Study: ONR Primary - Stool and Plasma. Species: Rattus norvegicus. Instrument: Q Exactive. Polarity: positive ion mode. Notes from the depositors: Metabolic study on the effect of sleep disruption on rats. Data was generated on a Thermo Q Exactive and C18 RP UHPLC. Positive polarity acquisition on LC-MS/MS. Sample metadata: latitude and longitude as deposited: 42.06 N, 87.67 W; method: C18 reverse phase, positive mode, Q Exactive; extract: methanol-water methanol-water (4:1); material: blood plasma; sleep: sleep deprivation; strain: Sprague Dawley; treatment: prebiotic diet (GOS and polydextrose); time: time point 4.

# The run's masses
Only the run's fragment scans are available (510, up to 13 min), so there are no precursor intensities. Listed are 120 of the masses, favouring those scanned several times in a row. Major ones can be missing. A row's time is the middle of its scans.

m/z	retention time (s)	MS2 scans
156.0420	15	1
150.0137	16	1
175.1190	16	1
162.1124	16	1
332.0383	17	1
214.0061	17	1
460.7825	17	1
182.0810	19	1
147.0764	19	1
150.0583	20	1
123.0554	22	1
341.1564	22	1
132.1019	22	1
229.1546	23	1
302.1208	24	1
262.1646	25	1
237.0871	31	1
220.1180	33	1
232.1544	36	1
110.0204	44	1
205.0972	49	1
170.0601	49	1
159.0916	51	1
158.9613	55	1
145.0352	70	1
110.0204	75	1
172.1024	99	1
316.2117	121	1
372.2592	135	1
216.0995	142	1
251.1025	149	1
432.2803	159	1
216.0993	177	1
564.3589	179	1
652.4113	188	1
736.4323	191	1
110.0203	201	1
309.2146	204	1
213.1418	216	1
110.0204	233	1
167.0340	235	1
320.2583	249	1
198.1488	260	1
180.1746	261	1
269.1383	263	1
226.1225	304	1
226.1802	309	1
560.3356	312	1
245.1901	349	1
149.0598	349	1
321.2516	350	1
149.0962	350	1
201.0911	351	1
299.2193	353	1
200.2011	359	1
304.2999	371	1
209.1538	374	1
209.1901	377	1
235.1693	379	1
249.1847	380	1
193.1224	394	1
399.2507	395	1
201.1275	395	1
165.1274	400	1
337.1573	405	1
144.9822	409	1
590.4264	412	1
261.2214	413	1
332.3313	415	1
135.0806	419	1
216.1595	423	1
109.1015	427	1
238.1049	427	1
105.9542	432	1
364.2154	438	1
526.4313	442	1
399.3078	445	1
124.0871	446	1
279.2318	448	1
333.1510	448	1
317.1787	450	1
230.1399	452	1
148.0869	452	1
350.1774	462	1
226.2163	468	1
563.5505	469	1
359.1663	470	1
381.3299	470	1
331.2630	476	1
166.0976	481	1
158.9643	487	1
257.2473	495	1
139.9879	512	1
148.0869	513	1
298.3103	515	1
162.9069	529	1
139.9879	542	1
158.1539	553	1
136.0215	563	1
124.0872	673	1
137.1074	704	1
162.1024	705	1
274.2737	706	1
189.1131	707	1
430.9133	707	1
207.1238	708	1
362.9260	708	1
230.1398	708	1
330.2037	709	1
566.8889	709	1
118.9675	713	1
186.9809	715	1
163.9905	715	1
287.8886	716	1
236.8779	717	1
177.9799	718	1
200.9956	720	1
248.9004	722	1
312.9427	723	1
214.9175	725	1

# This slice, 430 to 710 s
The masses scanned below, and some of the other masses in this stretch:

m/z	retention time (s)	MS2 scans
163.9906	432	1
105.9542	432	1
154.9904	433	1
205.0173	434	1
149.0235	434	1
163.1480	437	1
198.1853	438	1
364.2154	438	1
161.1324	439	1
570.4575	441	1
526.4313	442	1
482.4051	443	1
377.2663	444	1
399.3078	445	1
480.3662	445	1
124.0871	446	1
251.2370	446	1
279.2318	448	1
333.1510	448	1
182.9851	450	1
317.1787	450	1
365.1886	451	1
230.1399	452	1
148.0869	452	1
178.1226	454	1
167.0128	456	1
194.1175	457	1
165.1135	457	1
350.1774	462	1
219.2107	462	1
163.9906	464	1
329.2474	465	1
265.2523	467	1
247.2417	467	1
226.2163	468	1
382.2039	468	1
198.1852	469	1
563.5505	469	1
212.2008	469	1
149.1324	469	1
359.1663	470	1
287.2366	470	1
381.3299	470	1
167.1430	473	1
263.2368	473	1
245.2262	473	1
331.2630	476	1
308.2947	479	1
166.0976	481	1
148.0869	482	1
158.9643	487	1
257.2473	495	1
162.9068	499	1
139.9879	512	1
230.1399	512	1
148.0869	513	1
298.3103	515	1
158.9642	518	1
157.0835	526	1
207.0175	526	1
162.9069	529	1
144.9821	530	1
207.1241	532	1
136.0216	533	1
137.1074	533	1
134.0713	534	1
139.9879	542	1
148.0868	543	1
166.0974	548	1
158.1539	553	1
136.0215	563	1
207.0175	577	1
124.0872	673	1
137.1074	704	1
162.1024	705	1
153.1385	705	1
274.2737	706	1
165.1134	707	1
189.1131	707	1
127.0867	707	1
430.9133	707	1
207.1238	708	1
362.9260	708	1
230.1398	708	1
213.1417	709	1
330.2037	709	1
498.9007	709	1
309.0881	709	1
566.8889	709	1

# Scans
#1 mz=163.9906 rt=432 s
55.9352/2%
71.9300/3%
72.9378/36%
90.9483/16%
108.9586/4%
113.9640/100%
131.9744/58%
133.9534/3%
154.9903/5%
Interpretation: Likely inorganic or metal-containing ion. (p = 0.80)

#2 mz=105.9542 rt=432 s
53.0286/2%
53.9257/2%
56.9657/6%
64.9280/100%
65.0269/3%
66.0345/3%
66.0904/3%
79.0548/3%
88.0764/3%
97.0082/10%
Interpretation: Likely inorganic or metal-containing ion. (p = 0.80)

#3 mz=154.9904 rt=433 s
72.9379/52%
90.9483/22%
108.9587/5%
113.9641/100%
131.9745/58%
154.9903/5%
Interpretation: Likely inorganic or metal-containing ion. (p = 0.80)

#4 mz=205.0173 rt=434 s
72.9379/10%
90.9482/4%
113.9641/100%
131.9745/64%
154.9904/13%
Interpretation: Likely inorganic or metal-containing ion. (p = 0.80)

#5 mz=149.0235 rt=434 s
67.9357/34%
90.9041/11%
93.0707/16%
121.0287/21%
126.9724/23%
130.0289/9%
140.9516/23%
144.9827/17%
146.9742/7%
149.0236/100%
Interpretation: The ion is C8H5O3+. A better scan would help confirm this.

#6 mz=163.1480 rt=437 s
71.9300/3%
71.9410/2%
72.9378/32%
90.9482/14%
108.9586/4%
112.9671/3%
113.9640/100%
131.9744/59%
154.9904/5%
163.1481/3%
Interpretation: The ion is C12H19+. A better scan would help confirm this. Much of the strong signal is not assigned to this ion.

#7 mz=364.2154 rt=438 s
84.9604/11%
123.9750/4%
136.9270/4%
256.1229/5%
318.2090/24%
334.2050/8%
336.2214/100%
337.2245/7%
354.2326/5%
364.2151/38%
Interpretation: Precursor loses CO to 336.2214. Ranked ion formulas (unconfirmed): C17H34NO5S+ 0.25. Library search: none.

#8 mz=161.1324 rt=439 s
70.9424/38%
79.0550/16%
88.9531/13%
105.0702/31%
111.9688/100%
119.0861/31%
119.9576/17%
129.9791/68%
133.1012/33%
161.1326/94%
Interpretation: The ion is C12H17+. A better scan would help confirm this. Much of the strong signal is not assigned to this ion.

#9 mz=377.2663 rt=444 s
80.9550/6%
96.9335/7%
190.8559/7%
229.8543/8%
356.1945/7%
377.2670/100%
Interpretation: Tentative composition C21H38NaO4+. This ion alone may not settle the call.

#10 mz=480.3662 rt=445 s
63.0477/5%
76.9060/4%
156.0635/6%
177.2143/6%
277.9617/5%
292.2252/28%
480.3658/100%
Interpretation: Tentative composition C26H51NNaO5+. (p = 0.50).
Peak formulas, by exact mass: 480.3658 C26H51NNaO5+ (precursor); 292.2252 C16H31NNaO2+; 156.0635 C5H11NNaO3+

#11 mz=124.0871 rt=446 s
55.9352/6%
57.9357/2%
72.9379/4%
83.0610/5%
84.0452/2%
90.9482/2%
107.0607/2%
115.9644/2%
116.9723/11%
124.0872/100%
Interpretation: Tentative composition C6H10N3+.

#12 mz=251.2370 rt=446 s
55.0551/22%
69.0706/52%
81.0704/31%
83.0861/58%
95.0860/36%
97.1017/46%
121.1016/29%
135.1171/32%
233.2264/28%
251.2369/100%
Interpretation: The ion is C17H31O+. (p = 1.00).
Peak formulas, by exact mass: 251.2369 C17H31O+ (precursor); 233.2264 C17H29+ (loss of H2O); 135.1171 C10H15+; 121.1016 C9H13+; 97.1017 C7H13+; 95.0860 C7H11+; 83.0861 C6H11+; 81.0704 C6H9+; 69.0706 C5H9+; 55.0551 C4H7+

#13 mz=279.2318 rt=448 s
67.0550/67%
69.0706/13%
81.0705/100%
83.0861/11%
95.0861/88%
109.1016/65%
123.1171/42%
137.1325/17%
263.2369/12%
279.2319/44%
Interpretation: The ion is C18H31O2+. (p = 1.00). Likely class: Fatty Acyls.
Peak formulas, by exact mass: 279.2319 C18H31O2+ (precursor); 137.1325 C10H17+; 123.1171 C9H15+; 109.1016 C8H13+; 95.0861 C7H11+; 83.0861 C6H11+; 81.0705 C6H9+; 69.0706 C5H9+; 67.0550 C5H7+

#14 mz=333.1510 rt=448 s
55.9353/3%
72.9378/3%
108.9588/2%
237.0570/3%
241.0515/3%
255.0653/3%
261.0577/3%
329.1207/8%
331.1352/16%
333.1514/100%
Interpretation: Likely iron adduct ion: FeC16H27N3O+. A better scan would help confirm this. (p = 0.67)

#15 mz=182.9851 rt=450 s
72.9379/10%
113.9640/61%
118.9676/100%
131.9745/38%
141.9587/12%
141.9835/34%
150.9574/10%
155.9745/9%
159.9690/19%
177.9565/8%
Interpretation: Likely inorganic or metal-containing ion. (p = 0.80)

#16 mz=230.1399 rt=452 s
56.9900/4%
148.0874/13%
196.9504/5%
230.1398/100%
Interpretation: Likely formula C12H15N5 ([M+H]+, ion C12H16N5+). (p = 0.72).
Peak formulas, by exact mass: 230.1398 C12H16N5+ (precursor); 148.0874 C8H10N3+ (loss of C4H6N2)

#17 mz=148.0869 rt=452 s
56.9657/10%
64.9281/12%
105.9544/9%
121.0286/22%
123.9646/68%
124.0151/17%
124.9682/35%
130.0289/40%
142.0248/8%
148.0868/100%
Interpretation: Tentative composition C8H10N3+. Much of the strong signal is not assigned to this ion.

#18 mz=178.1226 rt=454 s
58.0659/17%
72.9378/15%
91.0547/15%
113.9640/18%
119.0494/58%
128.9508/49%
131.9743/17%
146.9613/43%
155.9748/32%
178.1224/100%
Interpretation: The ion is C11H16NO+. Much of the strong signal is not assigned to this ion.

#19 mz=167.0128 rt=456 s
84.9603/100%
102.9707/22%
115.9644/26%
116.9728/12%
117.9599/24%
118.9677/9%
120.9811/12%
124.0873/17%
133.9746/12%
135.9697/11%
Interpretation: Likely inorganic or metal-containing ion. (p = 0.80)

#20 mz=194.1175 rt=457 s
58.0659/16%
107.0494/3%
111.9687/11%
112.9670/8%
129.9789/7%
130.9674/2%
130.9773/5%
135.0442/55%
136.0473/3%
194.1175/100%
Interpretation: Tentatively (4-carboxyphenyl)methyl-trimethylazanium, C[N+](C)(C)Cc1ccc(C(=O)O)cc1 (C11H16NO2, [M]+). (p = 0.52).
Candidates for C11H16NO2 [M]+, with the chance of each: (4-carboxyphenyl)methyl-trimethylazanium, C[N+](C)(C)Cc1ccc(C(=O)O)cc1, p=52%; other, p=48%
Peak formulas, by exact mass: 194.1175 C11H16NO2+ (precursor); 135.0442 C8H7O2+ (loss of C3H9N); 107.0494 C7H7O+ (loss of C4H9NO); 58.0659 C3H8N+

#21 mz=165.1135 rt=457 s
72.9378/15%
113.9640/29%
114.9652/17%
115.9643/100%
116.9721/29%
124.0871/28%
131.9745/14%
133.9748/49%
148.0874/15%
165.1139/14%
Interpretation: Tentative composition C8H13N4+. A better scan would help confirm this. Much of the strong signal is not assigned to this ion.

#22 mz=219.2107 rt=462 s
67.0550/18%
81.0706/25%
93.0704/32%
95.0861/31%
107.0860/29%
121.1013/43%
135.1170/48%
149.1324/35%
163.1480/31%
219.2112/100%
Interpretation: The ion is C16H27+. (p = 1.00).
Peak formulas, by exact mass: 219.2112 C16H27+ (precursor); 163.1480 C12H19+ (loss of C4H8); 149.1324 C11H17+ (loss of C5H10); 135.1170 C10H15+ (loss of C6H12); 121.1013 C9H13+ (loss of C7H14); 107.0860 C8H11+; 95.0861 C7H11+; 93.0704 C7H9+; 81.0706 C6H9+; 67.0550 C5H7+

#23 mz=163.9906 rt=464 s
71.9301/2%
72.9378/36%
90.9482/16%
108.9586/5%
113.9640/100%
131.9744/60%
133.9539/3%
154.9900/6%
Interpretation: Likely inorganic or metal-containing ion. (p = 0.80)

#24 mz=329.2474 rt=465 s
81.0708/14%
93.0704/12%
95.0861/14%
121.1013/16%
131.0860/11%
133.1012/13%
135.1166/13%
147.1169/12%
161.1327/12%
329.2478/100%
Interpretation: The ion is C22H33O2+. (p = 1.00). Likely class: Fatty Acyls.
Peak formulas, by exact mass: 329.2478 C22H33O2+ (precursor); 161.1327 C12H17+; 147.1169 C11H15+; 135.1166 C10H15+; 133.1012 C10H13+; 131.0860 C10H11+; 121.1013 C9H13+; 95.0861 C7H11+; 93.0704 C7H9+; 81.0708 C6H9+

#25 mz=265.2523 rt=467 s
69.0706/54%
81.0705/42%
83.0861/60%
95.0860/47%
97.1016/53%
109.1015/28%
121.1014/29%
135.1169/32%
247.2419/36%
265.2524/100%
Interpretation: The ion is C18H33O+. (p = 1.00). Likely class: Fatty Acyls.
Peak formulas, by exact mass: 265.2524 C18H33O+ (precursor); 247.2419 C18H31+ (loss of H2O); 135.1169 C10H15+; 121.1014 C9H13+; 109.1015 C8H13+; 97.1016 C7H13+; 95.0860 C7H11+; 83.0861 C6H11+; 81.0705 C6H9+; 69.0706 C5H9+

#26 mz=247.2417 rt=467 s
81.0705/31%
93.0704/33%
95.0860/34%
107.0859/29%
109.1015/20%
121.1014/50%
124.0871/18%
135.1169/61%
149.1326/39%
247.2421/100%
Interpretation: The ion is C18H31+. (p = 1.00).
Peak formulas, by exact mass: 247.2421 C18H31+ (precursor); 149.1326 C11H17+ (loss of C7H14); 135.1169 C10H15+; 121.1014 C9H13+; 109.1015 C8H13+; 107.0859 C8H11+; 95.0860 C7H11+; 93.0704 C7H9+; 81.0705 C6H9+

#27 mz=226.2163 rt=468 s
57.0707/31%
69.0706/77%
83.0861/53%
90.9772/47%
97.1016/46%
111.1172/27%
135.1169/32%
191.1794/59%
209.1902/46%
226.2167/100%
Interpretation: The ion is C14H28NO+. (p = 1.00). Likely class: Fatty Acyls.
Peak formulas, by exact mass: 226.2167 C14H28NO+ (precursor); 209.1902 C14H25O+ (loss of NH3); 191.1794 C14H23+ (loss of H2O + NH3); 111.1172 C8H15+; 97.1016 C7H13+; 83.0861 C6H11+; 69.0706 C5H9+; 57.0707 C4H9+

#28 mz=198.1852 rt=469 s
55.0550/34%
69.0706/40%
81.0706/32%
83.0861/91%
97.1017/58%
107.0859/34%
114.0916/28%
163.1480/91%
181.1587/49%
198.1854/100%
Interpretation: The ion is C12H24NO+. (p = 1.00). Likely class: Fatty Acyls.
Candidates for C12H25NO2 [M+H-H2O]+, with the chance of each: 3-hydroxydodecanamide, CCCCCCCCCC(O)CC(N)=O, p=7%; CCCCCCC(O)CCCCC(N)=O (in silico), p=3%; other, p=90%
Peak formulas, by exact mass: 198.1854 C12H24NO+ (precursor); 181.1587 C12H21O+ (loss of NH3); 163.1480 C12H19+ (loss of H2O + NH3); 114.0916 C6H12NO+ (loss of C6H12); 107.0859 C8H11+; 97.1017 C7H13+; 83.0861 C6H11+; 81.0706 C6H9+; 69.0706 C5H9+; 55.0550 C4H7+

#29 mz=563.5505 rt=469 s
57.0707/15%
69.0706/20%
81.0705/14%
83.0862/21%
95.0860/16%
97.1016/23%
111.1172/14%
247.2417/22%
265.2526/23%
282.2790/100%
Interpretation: The ion is C36H71N2O2+. (p = 1.00). Likely class: Fatty Acyls.
Peak formulas, by exact mass: 282.2790 C18H36NO+; 265.2526 C18H33O+; 247.2417 C18H31+; 111.1172 C8H15+; 97.1016 C7H13+; 95.0860 C7H11+; 83.0862 C6H11+; 81.0705 C6H9+; 69.0706 C5H9+; 57.0707 C4H9+

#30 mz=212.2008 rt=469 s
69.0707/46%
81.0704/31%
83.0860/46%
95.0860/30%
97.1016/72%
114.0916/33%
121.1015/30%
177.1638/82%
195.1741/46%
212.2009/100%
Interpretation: The ion is C13H26NO+. (p = 1.00).
Peak formulas, by exact mass: 212.2009 C13H26NO+ (precursor); 195.1741 C13H23O+ (loss of NH3); 177.1638 C13H21+ (loss of H2O + NH3); 114.0916 C6H12NO+ (loss of C7H14); 97.1016 C7H13+; 95.0860 C7H11+; 83.0860 C6H11+; 81.0704 C6H9+; 69.0707 C5H9+

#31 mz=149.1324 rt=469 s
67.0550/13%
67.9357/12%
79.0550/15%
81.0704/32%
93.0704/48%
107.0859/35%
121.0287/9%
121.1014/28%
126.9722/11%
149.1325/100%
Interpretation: The ion is C11H17+. (p = 1.00).
Peak formulas, by exact mass: 149.1325 C11H17+ (precursor); 121.1014 C9H13+ (loss of C2H4); 107.0859 C8H11+ (loss of C3H6); 93.0704 C7H9+ (loss of C4H8); 81.0704 C6H9+ (loss of C5H8); 79.0550 C6H7+ (loss of C5H10); 67.0550 C5H7+ (loss of C6H10)

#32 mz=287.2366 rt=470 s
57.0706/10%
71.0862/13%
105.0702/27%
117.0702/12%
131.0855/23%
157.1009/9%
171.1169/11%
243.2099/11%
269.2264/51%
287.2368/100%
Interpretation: The ion is C20H31O+. (p = 1.00).
Peak formulas, by exact mass: 287.2368 C20H31O+ (precursor); 269.2264 C20H29+ (loss of H2O); 171.1169 C13H15+; 157.1009 C12H13+; 131.0855 C10H11+; 117.0702 C9H9+; 105.0702 C8H9+; 71.0862 C5H11+; 57.0706 C4H9+

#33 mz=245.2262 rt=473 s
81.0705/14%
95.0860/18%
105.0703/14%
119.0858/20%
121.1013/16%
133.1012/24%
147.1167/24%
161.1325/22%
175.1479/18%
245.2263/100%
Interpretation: The ion is C18H29+. (p = 1.00).
Peak formulas, by exact mass: 245.2263 C18H29+ (precursor); 175.1479 C13H19+ (loss of C5H10); 161.1325 C12H17+ (loss of C6H12); 147.1167 C11H15+ (loss of C7H14); 133.1012 C10H13+; 121.1013 C9H13+; 119.0858 C9H11+; 105.0703 C8H9+; 95.0860 C7H11+; 81.0705 C6H9+

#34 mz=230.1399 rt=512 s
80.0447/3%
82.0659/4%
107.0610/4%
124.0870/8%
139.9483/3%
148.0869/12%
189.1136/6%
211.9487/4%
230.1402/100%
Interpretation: The ion is C12H16N5+. (p = 1.00). Likely class: Diazines.
Peak formulas, by exact mass: 230.1402 C12H16N5+ (precursor); 189.1136 C10H13N4+ (loss of C2H3N); 148.0869 C8H10N3+ (loss of C4H6N2); 124.0870 C6H10N3+; 107.0610 C6H7N2+; 82.0659 C5H8N+

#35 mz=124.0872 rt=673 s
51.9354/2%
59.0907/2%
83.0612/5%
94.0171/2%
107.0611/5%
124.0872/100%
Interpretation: The ion is C6H10N3+. (p = 0.95).
Peak formulas, by exact mass: 124.0872 C6H10N3+ (precursor); 107.0611 C6H7N2+ (loss of NH3); 83.0612 C4H7N2+ (loss of C2H3N)

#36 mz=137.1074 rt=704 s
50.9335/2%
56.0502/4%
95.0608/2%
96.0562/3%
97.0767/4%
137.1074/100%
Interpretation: Likely formula C8H12N2 ([M+H]+, ion C8H13N2+). (p = 0.93).
Candidates, with the chance of each: 5-ethenyl-4-[(Z)-prop-1-enyl]-4,5-dihydro-1H-imidazole, C=CC1NC=NC1C=CC as [M+H]+, p=7%; 1,2-dimethyl-3-prop-2-enylimidazol-1-ium, C=CCn1cc[n+](C)c1C as [M]+, p=6%; (2-butyl-1H-imidazol-5-yl)methanol, CCCCc1ncc(CO)[nH]1 as [M+H-H2O]+, p=5%; 2,5-dimethyl-1-[(Z)-prop-1-enyl]imidazole, CC=Cn1c(C)cnc1C as [M+H]+, p=3%; other, p=79%
Peak formulas, by exact mass: 137.1074 C8H13N2+ (precursor); 97.0767 C5H9N2+ (loss of C3H4); 95.0608 C5H7N2+ (loss of C3H6); 56.0502 C3H6N+ (loss of C5H7N)

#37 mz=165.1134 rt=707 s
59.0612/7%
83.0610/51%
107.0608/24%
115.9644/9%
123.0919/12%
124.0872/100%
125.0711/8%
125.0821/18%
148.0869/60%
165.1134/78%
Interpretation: The ion is C8H13N4+. (p = 1.00).
Peak formulas, by exact mass: 165.1134 C8H13N4+ (precursor); 148.0869 C8H10N3+ (loss of NH3); 125.0821 C5H9N4+ (loss of C3H4); 124.0872 C6H10N3+ (loss of C2H3N); 123.0919 C7H11N2+ (loss of CH2N2); 107.0608 C6H7N2+ (loss of C2H6N2); 83.0610 C4H7N2+ (loss of C4H6N2); 59.0612 C2H7N2+

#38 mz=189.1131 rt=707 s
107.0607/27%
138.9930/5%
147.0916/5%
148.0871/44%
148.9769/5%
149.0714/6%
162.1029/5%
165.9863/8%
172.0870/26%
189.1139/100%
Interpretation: The ion is C10H13N4+. (p = 0.99).
Peak formulas, by exact mass: 189.1139 C10H13N4+ (precursor); 172.0870 C10H10N3+ (loss of NH3); 162.1029 C9H12N3+ (loss of HCN); 148.0871 C8H10N3+ (loss of C2H3N); 147.0916 C9H11N2+ (loss of CH2N2); 107.0607 C6H7N2+ (loss of C4H6N2)

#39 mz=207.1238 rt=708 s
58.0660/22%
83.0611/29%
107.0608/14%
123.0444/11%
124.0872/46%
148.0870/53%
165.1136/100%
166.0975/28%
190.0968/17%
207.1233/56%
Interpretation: The ion is C10H15N4O+. (p = 0.99).
Peak formulas, by exact mass: 207.1233 C10H15N4O+ (precursor); 166.0975 C8H12N3O+ (loss of C2H3N); 165.1136 C8H13N4+ (loss of C2H2O); 148.0870 C8H10N3+ (loss of C2H5NO); 124.0872 C6H10N3+ (loss of C4H5NO); 107.0608 C6H7N2+; 83.0611 C4H7N2+; 58.0660 C3H8N+

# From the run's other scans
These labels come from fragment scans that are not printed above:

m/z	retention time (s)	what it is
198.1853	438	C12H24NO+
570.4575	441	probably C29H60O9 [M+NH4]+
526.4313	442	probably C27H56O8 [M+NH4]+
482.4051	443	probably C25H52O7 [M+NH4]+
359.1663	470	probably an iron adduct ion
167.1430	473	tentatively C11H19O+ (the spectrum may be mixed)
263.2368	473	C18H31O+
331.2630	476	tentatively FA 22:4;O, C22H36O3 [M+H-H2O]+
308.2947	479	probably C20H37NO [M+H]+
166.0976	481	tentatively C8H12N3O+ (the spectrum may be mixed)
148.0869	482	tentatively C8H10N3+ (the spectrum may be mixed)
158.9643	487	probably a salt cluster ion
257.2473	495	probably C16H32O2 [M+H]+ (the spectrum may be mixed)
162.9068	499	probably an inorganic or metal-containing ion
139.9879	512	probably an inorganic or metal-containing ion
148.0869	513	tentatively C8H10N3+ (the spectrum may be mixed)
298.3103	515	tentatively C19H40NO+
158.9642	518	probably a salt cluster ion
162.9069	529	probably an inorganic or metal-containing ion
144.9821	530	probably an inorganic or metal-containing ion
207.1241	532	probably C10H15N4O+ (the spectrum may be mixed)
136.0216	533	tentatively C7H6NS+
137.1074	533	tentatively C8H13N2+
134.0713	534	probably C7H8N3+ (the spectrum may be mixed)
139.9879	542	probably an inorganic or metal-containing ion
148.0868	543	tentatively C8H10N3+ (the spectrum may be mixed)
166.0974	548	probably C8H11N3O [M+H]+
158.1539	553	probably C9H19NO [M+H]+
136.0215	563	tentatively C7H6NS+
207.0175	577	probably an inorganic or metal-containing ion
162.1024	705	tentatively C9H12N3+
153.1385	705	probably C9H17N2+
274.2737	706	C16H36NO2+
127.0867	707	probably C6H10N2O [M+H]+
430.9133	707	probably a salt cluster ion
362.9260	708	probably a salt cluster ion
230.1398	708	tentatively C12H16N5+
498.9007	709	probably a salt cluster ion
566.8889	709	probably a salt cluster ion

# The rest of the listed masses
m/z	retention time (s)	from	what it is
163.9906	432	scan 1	probably an inorganic or metal-containing ion
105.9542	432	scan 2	probably an inorganic or metal-containing ion
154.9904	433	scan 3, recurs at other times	probably an inorganic or metal-containing ion (perhaps background, or a peak's tail)
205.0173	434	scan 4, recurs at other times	probably an inorganic or metal-containing ion (perhaps background, or a peak's tail)
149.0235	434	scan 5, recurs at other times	probably C8H5O3+ (perhaps background, or a peak's tail)
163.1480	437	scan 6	probably C12H19+ (the spectrum may be mixed)
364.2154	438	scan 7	unknown
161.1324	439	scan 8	probably C12H17+ (the spectrum may be mixed)
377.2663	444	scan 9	tentatively C21H38NaO4+
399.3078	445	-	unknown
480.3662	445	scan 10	tentatively C26H51NNaO5+
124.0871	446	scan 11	tentatively C6H10N3+
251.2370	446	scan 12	C17H31O+
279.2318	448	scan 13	C18H31O2+
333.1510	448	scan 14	probably an iron adduct ion
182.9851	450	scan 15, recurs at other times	probably an inorganic or metal-containing ion (perhaps background, or a peak's tail)
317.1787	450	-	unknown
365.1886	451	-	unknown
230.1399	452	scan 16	probably C12H15N5 [M+H]+
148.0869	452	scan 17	tentatively C8H10N3+ (the spectrum may be mixed)
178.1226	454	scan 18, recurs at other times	probably C11H16NO+ (the spectrum may be mixed) (perhaps background, or a peak's tail)
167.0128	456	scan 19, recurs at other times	probably an inorganic or metal-containing ion (perhaps background, or a peak's tail)
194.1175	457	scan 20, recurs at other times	tentatively (4-carboxyphenyl)methyl-trimethylazanium, C11H16NO2 [M]+, usually a lab contaminant (perhaps background, or a peak's tail)
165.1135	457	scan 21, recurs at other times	tentatively C8H13N4+ (the spectrum may be mixed) (perhaps background, or a peak's tail)
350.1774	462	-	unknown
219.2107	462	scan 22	C16H27+
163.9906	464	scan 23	probably an inorganic or metal-containing ion
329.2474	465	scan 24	C22H33O2+
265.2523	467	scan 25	C18H33O+
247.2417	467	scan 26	C18H31+
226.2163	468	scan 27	C14H28NO+
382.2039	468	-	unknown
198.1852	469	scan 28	C12H24NO+
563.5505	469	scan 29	C36H71N2O2+
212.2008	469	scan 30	C13H26NO+
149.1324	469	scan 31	C11H17+
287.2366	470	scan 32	C20H31O+
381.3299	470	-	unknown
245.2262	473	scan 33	C18H29+
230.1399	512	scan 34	C12H16N5+
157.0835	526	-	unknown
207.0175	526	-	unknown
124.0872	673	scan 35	C6H10N3+
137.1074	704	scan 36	probably C8H12N2 [M+H]+
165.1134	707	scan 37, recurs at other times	C8H13N4+ (perhaps background, or a peak's tail)
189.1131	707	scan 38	C10H13N4+
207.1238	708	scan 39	C10H15N4O+
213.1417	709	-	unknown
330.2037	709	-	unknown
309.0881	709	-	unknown